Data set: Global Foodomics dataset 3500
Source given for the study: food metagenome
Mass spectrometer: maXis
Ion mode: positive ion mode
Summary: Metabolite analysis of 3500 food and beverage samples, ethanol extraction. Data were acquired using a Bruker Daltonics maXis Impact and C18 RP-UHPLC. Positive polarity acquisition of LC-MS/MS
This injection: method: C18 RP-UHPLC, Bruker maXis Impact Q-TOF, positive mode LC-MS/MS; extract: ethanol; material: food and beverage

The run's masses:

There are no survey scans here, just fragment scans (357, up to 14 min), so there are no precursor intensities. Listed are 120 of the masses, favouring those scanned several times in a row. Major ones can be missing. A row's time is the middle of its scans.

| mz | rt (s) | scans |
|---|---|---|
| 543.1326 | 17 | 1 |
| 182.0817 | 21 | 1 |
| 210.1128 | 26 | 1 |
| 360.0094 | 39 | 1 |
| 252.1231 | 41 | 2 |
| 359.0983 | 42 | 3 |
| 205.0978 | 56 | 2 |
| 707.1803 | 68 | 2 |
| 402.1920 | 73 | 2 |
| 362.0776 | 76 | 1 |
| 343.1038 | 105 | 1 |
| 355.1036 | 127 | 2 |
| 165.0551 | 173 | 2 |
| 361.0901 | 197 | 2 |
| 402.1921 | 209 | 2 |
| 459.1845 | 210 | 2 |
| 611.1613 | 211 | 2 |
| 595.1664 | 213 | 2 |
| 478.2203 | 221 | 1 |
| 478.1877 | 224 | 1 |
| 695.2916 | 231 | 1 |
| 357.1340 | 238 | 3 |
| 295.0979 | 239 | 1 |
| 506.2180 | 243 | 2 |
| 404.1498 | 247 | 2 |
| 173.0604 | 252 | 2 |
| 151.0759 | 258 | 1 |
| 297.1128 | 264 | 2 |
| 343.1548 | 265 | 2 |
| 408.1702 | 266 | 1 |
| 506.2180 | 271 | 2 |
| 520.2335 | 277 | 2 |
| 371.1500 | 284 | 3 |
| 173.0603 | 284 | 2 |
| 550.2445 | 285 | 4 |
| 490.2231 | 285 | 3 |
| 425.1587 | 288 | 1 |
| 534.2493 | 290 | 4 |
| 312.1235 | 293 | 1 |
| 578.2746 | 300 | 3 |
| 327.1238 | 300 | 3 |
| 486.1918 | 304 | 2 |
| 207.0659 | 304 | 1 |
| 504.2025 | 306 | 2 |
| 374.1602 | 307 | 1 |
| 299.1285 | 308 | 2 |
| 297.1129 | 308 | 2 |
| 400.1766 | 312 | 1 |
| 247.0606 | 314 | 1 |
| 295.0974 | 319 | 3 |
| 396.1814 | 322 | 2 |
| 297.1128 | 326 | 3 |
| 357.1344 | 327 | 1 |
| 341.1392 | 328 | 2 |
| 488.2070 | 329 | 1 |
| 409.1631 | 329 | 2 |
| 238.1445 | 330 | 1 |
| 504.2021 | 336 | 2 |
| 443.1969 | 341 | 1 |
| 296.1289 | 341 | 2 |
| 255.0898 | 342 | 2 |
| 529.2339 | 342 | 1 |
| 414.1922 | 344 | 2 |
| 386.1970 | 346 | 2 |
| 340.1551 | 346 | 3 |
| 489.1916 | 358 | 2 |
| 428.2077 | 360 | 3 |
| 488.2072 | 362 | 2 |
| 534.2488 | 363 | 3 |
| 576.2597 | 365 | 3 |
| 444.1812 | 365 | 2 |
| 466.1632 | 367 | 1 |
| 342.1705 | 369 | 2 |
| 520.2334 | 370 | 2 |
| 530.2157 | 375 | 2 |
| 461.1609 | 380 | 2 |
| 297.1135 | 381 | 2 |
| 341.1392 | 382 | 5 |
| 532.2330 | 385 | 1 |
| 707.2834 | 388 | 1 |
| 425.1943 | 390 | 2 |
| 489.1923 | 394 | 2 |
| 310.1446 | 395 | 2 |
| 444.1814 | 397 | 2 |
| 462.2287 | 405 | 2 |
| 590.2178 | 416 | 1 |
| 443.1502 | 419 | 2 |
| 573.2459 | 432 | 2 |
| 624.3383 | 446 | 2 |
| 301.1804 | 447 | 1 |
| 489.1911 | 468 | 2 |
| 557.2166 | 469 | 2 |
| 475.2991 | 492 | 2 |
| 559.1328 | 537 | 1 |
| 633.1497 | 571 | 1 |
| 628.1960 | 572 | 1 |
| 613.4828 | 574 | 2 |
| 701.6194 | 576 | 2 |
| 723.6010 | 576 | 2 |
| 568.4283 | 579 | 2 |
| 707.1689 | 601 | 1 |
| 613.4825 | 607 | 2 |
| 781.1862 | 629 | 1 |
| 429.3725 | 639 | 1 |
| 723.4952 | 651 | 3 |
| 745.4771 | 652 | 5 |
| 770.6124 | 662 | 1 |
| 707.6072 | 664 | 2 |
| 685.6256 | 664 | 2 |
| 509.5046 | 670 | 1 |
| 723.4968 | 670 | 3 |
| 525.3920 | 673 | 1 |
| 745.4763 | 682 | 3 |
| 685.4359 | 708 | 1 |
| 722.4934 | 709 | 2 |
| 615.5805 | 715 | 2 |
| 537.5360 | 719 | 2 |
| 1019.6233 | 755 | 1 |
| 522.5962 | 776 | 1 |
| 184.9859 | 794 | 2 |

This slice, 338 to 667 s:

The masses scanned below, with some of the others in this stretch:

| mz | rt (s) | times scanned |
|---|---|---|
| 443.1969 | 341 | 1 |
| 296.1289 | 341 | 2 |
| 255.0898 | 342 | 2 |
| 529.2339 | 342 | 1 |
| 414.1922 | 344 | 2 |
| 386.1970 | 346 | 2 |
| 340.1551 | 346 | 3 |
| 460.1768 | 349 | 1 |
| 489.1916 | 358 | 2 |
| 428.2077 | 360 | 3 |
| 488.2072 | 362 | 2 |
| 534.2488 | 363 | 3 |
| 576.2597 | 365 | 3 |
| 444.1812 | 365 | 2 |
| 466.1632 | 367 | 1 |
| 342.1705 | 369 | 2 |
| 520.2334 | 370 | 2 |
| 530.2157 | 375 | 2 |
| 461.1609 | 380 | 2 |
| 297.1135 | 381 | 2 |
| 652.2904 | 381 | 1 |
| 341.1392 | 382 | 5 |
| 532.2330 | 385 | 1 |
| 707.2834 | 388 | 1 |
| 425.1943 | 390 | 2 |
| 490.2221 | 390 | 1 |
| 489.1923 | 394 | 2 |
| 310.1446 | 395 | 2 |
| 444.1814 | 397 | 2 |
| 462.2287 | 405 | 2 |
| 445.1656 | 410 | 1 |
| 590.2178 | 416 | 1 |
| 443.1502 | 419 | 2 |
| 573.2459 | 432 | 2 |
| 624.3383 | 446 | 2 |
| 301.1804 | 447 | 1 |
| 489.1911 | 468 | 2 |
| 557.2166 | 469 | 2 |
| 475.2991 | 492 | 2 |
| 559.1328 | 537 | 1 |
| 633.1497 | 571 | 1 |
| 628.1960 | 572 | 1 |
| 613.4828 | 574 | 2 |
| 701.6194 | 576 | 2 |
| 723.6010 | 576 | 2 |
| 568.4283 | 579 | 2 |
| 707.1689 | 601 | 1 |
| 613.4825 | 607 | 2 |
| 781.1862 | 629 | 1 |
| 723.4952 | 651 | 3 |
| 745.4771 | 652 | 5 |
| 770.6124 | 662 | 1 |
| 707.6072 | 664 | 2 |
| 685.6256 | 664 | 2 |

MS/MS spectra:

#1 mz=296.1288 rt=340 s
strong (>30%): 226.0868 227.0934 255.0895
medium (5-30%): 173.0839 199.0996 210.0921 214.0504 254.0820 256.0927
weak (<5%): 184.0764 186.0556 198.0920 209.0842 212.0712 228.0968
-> Ion C18H18NO3+, likely [M+H]+ of C18H17NO3; structure open.
Peaks:
255.0895 C15H13NO3+•
254.0820 C15H12NO3+ (C3H6 lost)
226.0868 C14H12NO2+ (C4H6O lost)
214.0504 C12H8NO3+ (C6H10 lost)
210.0921 C14H12NO+ (C4H6O2 lost)
199.0996 C13H13NO+•
198.0920 C13H12NO+ (C5H6O2 lost)

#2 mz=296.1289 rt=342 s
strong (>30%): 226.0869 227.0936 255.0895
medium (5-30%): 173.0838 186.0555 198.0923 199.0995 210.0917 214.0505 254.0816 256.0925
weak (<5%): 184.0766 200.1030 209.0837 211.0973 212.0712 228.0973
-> Ion C18H18NO3+, likely [M+H]+ of C18H17NO3; structure open.
Peaks:
255.0895 C15H13NO3+•
254.0816 C15H12NO3+ (C3H6 lost)
226.0869 C14H12NO2+ (C4H6O lost)
214.0505 C12H8NO3+ (C6H10 lost)
212.0712 C13H10NO2+ (C5H8O lost)
210.0917 C14H12NO+ (C4H6O2 lost)
199.0995 C13H13NO+•
198.0923 C13H12NO+ (C5H6O2 lost)
186.0555 C11H8NO2+

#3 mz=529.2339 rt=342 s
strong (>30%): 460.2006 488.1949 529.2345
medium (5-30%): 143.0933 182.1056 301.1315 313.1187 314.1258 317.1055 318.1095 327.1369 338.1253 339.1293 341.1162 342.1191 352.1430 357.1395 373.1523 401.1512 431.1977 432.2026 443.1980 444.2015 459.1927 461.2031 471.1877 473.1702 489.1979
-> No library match. No confident formula. Neutral losses: C4H8 to 473.1702. By mass alone: 143.0933 C5H11N4O+.

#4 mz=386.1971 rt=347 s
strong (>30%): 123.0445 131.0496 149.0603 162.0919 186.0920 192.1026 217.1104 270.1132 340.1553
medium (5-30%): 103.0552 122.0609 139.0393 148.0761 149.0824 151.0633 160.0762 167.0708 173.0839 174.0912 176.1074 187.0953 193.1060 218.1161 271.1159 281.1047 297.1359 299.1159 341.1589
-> Ion formula C22H28NO5+; adduct and structure open.
Peaks:
340.1553 C20H22NO4+ (C2H6O lost)
299.1159 C17H17NO4+•
297.1359 C18H19NO3+•
270.1132 C16H16NO3+
217.1104 C13H15NO2+•
192.1026 C11H14NO2+
186.0920 C12H12NO+
176.1074 C11H14NO+
174.0912 C11H12NO+
173.0839 C11H11NO+•
167.0708 C9H11O3+
162.0919 C10H12NO+
160.0762 C10H10NO+
151.0633 C8H9NO2+•
149.0603 C9H9O2+
148.0761 C9H10NO+
139.0393 C7H7O3+
131.0496 C9H7O+
123.0445 C7H7O2+
122.0609 C7H8NO+
103.0552 C8H7+

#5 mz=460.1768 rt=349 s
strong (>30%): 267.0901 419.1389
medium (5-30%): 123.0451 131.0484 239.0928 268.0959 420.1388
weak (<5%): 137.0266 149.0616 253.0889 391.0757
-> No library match. No confident formula. By mass alone: 123.0451 C7H7O2+.

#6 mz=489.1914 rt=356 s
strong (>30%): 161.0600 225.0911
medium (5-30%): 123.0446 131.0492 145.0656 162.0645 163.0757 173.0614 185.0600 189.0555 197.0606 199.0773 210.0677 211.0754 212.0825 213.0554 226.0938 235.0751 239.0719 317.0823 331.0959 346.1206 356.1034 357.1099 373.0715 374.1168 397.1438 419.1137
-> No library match. Tentative formulas, best first: C21H33N2O9S+, score 0.13. By mass alone: 123.0446 C7H7O2+.

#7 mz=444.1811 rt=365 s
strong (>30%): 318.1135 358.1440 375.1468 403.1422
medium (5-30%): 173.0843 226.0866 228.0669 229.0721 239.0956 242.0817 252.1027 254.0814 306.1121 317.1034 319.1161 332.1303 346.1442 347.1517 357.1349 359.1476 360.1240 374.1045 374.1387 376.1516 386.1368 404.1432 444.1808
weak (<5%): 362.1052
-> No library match. Tentative formulas, best first: C19H30N3O7S+, score 0.20.

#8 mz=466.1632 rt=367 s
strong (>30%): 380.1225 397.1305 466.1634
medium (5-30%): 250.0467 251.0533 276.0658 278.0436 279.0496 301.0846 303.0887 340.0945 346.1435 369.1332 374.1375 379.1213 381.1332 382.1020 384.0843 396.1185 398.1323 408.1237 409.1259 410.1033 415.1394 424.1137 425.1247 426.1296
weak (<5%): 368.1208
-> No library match. Tentative formulas, best first: C25H28N3O2S2+, score 0.42; C19H29N3NaO7S+, score 0.08.

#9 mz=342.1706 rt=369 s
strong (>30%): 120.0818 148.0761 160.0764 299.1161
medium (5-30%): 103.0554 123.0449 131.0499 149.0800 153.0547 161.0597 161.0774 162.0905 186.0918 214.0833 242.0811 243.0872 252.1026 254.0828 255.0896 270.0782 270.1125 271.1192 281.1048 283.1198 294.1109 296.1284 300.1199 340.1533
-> Ion formula C20H24NO4+; adduct and structure open.
Peaks:
299.1161 C17H17NO4+•
296.1284 C18H18NO3+ (C2H6O lost)
281.1048 C17H15NO3+•
270.1125 C16H16NO3+ (C4H8O lost)
255.0896 C15H13NO3+•
254.0828 C15H12NO3+ (C5H12O lost)
252.1026 C16H14NO2+ (C4H10O2 lost)
242.0811 C14H12NO3+
186.0918 C12H12NO+
161.0597 C10H9O2+
160.0764 C10H10NO+
153.0547 C8H9O3+
148.0761 C9H10NO+
131.0499 C9H7O+
123.0449 C7H7O2+
120.0818 C8H10N+
103.0554 C8H7+

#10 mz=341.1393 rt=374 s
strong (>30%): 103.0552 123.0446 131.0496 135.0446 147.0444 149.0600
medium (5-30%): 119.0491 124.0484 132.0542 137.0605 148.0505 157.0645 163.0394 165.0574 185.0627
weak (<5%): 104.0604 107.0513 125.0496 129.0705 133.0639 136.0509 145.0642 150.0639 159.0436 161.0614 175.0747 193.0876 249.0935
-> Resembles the [M+H]+ spectrum of hirsutanone (O=C(C=CCCc1ccc(O)c(O)c1)CCc1ccc(O)c(O)c1, m/z 329.1384); the precursor differs by +C. Ion C20H21O5+, neutral C20H20O5. Treat the relationship as a lead only.
Peaks:
157.0645 C11H9O+
149.0600 C9H9O2+
147.0444 C9H7O2+
135.0446 C8H7O2+
131.0496 C9H7O+
129.0705 C10H9+
123.0446 C7H7O2+
119.0491 C8H7O+
103.0552 C8H7+

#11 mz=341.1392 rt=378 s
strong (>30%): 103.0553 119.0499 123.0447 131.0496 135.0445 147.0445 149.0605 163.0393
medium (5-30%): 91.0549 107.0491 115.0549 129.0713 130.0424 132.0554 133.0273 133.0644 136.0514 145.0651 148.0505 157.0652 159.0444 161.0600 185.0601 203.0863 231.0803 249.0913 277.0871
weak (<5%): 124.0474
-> Ion formula C20H21O5+; adduct and structure open.
Peaks:
277.0871 C18H13O3+
249.0913 C17H13O2+ (C3H8O3 lost)
231.0803 C17H11O+
203.0863 C16H11+
185.0601 C12H9O2+
163.0393 C9H7O3+
161.0600 C10H9O2+
159.0444 C10H7O2+
157.0652 C11H9O+
149.0605 C9H9O2+
147.0445 C9H7O2+
145.0651 C10H9O+
136.0514 C8H8O2+•
135.0445 C8H7O2+
133.0644 C9H9O+
131.0496 C9H7O+
129.0713 C10H9+
123.0447 C7H7O2+
119.0499 C8H7O+
115.0549 C9H7+
107.0491 C7H7O+
103.0553 C8H7+
91.0549 C7H7+

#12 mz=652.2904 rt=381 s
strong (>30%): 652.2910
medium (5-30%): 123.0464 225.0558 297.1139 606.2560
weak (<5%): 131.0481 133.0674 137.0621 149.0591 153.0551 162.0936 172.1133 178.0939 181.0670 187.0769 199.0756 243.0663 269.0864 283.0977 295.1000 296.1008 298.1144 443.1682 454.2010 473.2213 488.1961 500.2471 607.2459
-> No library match. No confident formula. By mass alone: 172.1133 C12H14N+, 153.0551 C8H9O3+.

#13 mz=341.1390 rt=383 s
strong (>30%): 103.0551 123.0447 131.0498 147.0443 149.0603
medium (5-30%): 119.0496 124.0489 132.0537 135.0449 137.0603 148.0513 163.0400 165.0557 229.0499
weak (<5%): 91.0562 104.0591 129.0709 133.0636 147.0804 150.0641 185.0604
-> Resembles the [M+H]+ spectrum of hirsutanone (O=C(C=CCCc1ccc(O)c(O)c1)CCc1ccc(O)c(O)c1, m/z 329.1384); the precursor differs by +C. Likely C20H20O5, observed as [M+H]+. Treat the relationship as a lead only.
Peaks:
185.0604 C12H9O2+
149.0603 C9H9O2+
147.0443 C9H7O2+
135.0449 C8H7O2+
131.0498 C9H7O+
129.0709 C10H9+
123.0447 C7H7O2+
119.0496 C8H7O+
103.0551 C8H7+

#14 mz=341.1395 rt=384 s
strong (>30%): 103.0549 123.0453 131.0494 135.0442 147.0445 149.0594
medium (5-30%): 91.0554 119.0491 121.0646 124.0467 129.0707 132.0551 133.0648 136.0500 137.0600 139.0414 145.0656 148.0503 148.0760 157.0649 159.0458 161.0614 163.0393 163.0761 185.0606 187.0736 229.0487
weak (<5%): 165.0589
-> Ion formula C20H21O5+; adduct and structure open.
Peaks:
185.0606 C12H9O2+
163.0761 C10H11O2+
163.0393 C9H7O3+
157.0649 C11H9O+
149.0594 C9H9O2+
147.0445 C9H7O2+
145.0656 C10H9O+
137.0600 C8H9O2+
135.0442 C8H7O2+
133.0648 C9H9O+
131.0494 C9H7O+
129.0707 C10H9+
123.0453 C7H7O2+
121.0646 C8H9O+
119.0491 C8H7O+
103.0549 C8H7+
91.0554 C7H7+

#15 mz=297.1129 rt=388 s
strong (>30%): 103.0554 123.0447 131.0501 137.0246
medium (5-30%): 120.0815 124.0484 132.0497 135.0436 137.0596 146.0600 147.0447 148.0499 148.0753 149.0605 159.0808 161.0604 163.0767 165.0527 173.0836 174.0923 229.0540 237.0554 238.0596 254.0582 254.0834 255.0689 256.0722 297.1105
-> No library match. No confident formula. By mass alone: 123.0447 C7H7O2+, 120.0815 C8H10N+.

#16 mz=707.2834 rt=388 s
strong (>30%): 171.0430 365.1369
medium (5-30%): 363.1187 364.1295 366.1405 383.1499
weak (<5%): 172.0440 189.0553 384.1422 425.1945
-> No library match. Tentative formulas, best first: C35H48O13P+, score 0.20.

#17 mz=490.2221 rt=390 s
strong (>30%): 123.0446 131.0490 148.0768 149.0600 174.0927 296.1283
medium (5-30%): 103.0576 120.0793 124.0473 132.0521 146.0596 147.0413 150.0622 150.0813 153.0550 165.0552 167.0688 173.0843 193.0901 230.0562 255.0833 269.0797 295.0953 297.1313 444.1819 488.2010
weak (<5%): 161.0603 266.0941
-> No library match. No confident formula. By mass alone: 153.0550 C8H9O3+, 123.0446 C7H7O2+.

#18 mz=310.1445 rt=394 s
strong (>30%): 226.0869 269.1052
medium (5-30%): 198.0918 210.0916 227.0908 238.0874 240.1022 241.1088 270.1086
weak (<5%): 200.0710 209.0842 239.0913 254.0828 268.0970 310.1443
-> Ion formula C19H20NO3+; adduct and structure open.
Peaks:
310.1443 C19H20NO3+ precursor
269.1052 C16H15NO3+•
240.1022 C15H14NO2+ (C4H6O lost)
238.0874 C15H12NO2+ (C4H8O lost)
226.0869 C14H12NO2+ (C5H8O lost)
210.0916 C14H12NO+
198.0918 C13H12NO+

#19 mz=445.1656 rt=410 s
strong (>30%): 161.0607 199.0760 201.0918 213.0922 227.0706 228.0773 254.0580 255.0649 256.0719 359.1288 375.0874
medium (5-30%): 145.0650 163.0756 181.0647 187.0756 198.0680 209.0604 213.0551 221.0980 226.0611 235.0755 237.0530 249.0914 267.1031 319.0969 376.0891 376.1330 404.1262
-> Ion C27H25O6+, likely [M+H]+ of C27H24O6; structure open.
Peaks:
404.1262 C24H20O6+•
376.1330 C23H20O5+•
375.0874 C22H15O6+ (C5H10 lost)
359.1288 C23H19O4+ (C4H6O2 lost)
319.0969 C20H15O4+
267.1031 C17H15O3+
254.0580 C15H10O4+•
249.0914 C17H13O2+
235.0755 C16H11O2+
227.0706 C14H11O3+
213.0922 C14H13O2+
213.0551 C13H9O3+
209.0604 C14H9O2+
201.0918 C13H13O2+
199.0760 C13H11O2+
198.0680 C13H10O2+•
187.0756 C12H11O2+
181.0647 C13H9O+
163.0756 C10H11O2+
161.0607 C10H9O2+
145.0650 C10H9O+

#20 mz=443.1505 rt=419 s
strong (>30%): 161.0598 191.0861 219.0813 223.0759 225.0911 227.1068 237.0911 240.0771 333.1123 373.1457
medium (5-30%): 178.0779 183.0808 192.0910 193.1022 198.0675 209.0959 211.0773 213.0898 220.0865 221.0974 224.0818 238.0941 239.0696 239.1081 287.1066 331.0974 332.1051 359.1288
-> Ion C27H23O6+, likely [M+H]+ of C27H22O6; structure open.
Peaks:
373.1457 C24H21O4+ (C3H2O2 lost)
359.1288 C23H19O4+ (C4H4O2 lost)
333.1123 C21H17O4+
332.1051 C21H16O4+•
331.0974 C21H15O4+
287.1066 C20H15O2+
239.1081 C16H15O2+
237.0911 C16H13O2+
227.1068 C15H15O2+
225.0911 C15H13O2+
223.0759 C15H11O2+
221.0974 C16H13O+
219.0813 C16H11O+
209.0959 C15H13O+
198.0675 C13H10O2+•
193.1022 C15H13+
191.0861 C15H11+
183.0808 C13H11O+
178.0779 C14H10+•
161.0598 C10H9O2+

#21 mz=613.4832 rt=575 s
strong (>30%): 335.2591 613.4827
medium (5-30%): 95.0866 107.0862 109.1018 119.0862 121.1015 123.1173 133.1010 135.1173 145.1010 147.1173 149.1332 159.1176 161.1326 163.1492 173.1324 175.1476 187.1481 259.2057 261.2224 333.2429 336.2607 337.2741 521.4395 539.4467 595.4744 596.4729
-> Ion formula C39H65O5+; adduct and structure open. Likely class: Glycerolipids.
Peaks:
613.4827 C39H65O5+ precursor
595.4744 C39H63O4+ (H2O lost)
539.4467 C36H59O3+ (C3H6O2 lost)
337.2741 C21H37O3+
335.2591 C21H35O3+
333.2429 C21H33O3+
261.2224 C18H29O+
259.2057 C18H27O+
187.1481 C14H19+
173.1324 C13H17+
163.1492 C12H19+
161.1326 C12H17+
159.1176 C12H15+
149.1332 C11H17+
147.1173 C11H15+
145.1010 C11H13+
135.1173 C10H15+
133.1010 C10H13+
123.1173 C9H15+
121.1015 C9H13+
119.0862 C9H11+
109.1018 C8H13+
107.0862 C8H11+
95.0866 C7H11+

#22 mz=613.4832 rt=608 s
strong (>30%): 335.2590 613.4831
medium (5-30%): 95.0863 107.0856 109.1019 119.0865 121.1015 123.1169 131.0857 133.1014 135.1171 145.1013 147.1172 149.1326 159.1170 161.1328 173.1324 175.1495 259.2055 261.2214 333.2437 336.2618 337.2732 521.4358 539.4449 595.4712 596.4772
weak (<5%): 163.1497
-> Ion C39H65O5+, likely [M+H]+ of C39H64O5; structure open. Likely class: Glycerolipids.
Peaks:
613.4831 C39H65O5+ precursor
521.4358 C36H57O2+ (C3H8O3 lost)
335.2590 C21H35O3+
333.2437 C21H33O3+
261.2214 C18H29O+
259.2055 C18H27O+
175.1495 C13H19+
173.1324 C13H17+
161.1328 C12H17+
159.1170 C12H15+
149.1326 C11H17+
147.1172 C11H15+
145.1013 C11H13+
135.1171 C10H15+
133.1014 C10H13+
131.0857 C10H11+
123.1169 C9H15+
121.1015 C9H13+
119.0865 C9H11+
109.1019 C8H13+
107.0856 C8H11+
95.0863 C7H11+

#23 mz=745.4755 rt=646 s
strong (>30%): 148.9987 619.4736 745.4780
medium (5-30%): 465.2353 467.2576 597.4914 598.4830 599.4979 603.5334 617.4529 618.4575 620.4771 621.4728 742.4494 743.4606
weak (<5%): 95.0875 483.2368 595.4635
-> Ion C41H71NaO8P+, likely [M+Na]+ of C41H71O8P; structure open. Likely class: Glycerophospholipids.
Peaks:
745.4780 C41H71NaO8P+ precursor
620.4771 C39H65NaO4+•
597.4914 C39H65O4+
467.2576 C25H40O6P+
148.9987 C2H7NaO4P+

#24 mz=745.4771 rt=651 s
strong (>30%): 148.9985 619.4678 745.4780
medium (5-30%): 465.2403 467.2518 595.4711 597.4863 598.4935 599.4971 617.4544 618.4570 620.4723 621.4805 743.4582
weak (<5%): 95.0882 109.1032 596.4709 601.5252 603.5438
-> Ion C41H71NaO8P+, likely [M+Na]+ of C41H71O8P; structure open. Likely class: Glycerophospholipids.
Peaks:
745.4780 C41H71NaO8P+ precursor
598.4935 C37H67NaO4+•
597.4863 C37H66NaO4+
148.9985 C2H7NaO4P+

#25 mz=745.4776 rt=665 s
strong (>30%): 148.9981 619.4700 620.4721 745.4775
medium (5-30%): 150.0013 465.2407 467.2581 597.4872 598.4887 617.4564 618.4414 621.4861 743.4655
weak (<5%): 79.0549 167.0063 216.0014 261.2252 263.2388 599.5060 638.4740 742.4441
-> Ion C41H71NaO8P+, likely [M+Na]+ of C41H71O8P; structure open. Likely class: Glycerophospholipids.
Peaks:
745.4775 C41H71NaO8P+ precursor
621.4861 C39H66NaO4+
597.4872 C37H66NaO4+
467.2581 C25H40O6P+
263.2388 C18H31O+
148.9981 C2H7NaO4P+

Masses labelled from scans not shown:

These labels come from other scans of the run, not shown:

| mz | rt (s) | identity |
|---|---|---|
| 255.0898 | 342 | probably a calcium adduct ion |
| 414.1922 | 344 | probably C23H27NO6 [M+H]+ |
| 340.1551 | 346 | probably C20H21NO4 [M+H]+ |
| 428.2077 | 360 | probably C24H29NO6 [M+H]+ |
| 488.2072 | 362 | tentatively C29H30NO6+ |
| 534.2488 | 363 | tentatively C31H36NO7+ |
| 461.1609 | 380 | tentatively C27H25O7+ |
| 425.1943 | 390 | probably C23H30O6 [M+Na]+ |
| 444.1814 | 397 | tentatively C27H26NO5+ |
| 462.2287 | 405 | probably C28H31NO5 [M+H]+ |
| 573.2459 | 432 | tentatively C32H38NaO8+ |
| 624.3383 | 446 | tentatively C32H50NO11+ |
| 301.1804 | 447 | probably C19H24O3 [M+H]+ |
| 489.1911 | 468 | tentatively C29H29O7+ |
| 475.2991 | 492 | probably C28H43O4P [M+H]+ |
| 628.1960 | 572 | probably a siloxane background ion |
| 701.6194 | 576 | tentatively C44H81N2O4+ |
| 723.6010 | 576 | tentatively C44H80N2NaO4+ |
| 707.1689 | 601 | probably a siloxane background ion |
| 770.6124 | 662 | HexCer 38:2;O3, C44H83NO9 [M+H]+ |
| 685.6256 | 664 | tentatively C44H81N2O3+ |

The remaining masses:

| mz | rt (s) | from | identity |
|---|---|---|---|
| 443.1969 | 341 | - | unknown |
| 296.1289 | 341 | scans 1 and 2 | probably C18H17NO3 [M+H]+ |
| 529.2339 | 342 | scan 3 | unknown |
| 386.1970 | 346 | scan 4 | C22H28NO5+ |
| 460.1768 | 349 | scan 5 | unknown |
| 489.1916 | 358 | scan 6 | unknown |
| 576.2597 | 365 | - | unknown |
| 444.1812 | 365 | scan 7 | unknown |
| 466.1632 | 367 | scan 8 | unknown |
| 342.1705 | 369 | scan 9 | C20H24NO4+ |
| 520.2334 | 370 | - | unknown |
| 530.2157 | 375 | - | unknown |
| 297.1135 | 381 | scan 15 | unknown |
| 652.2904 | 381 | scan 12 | unknown |
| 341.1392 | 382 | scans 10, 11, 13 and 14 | probably C20H20O5 [M+H]+ |
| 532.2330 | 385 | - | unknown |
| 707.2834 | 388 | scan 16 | unknown |
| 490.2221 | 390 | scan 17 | unknown |
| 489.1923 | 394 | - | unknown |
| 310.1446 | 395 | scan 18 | C19H20NO3+ |
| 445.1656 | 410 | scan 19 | probably C27H24O6 [M+H]+ |
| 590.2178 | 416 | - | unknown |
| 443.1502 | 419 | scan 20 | probably C27H22O6 [M+H]+ |
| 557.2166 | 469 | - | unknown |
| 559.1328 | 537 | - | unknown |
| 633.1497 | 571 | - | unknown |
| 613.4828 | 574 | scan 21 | C39H65O5+ |
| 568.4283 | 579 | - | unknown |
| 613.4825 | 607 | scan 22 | probably C39H64O5 [M+H]+ |
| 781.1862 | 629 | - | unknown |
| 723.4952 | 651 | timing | probably [M+H]+ of the molecule that gives 745.4771 (C41H71O8P) |
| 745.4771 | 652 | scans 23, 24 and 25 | probably C41H71O8P [M+Na]+ |
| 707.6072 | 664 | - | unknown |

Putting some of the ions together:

- At 652 s, 2 masses probably come from one molecule, C41H71O8P: 745.4771 [M+Na]+ and 723.4952 [M+H]+.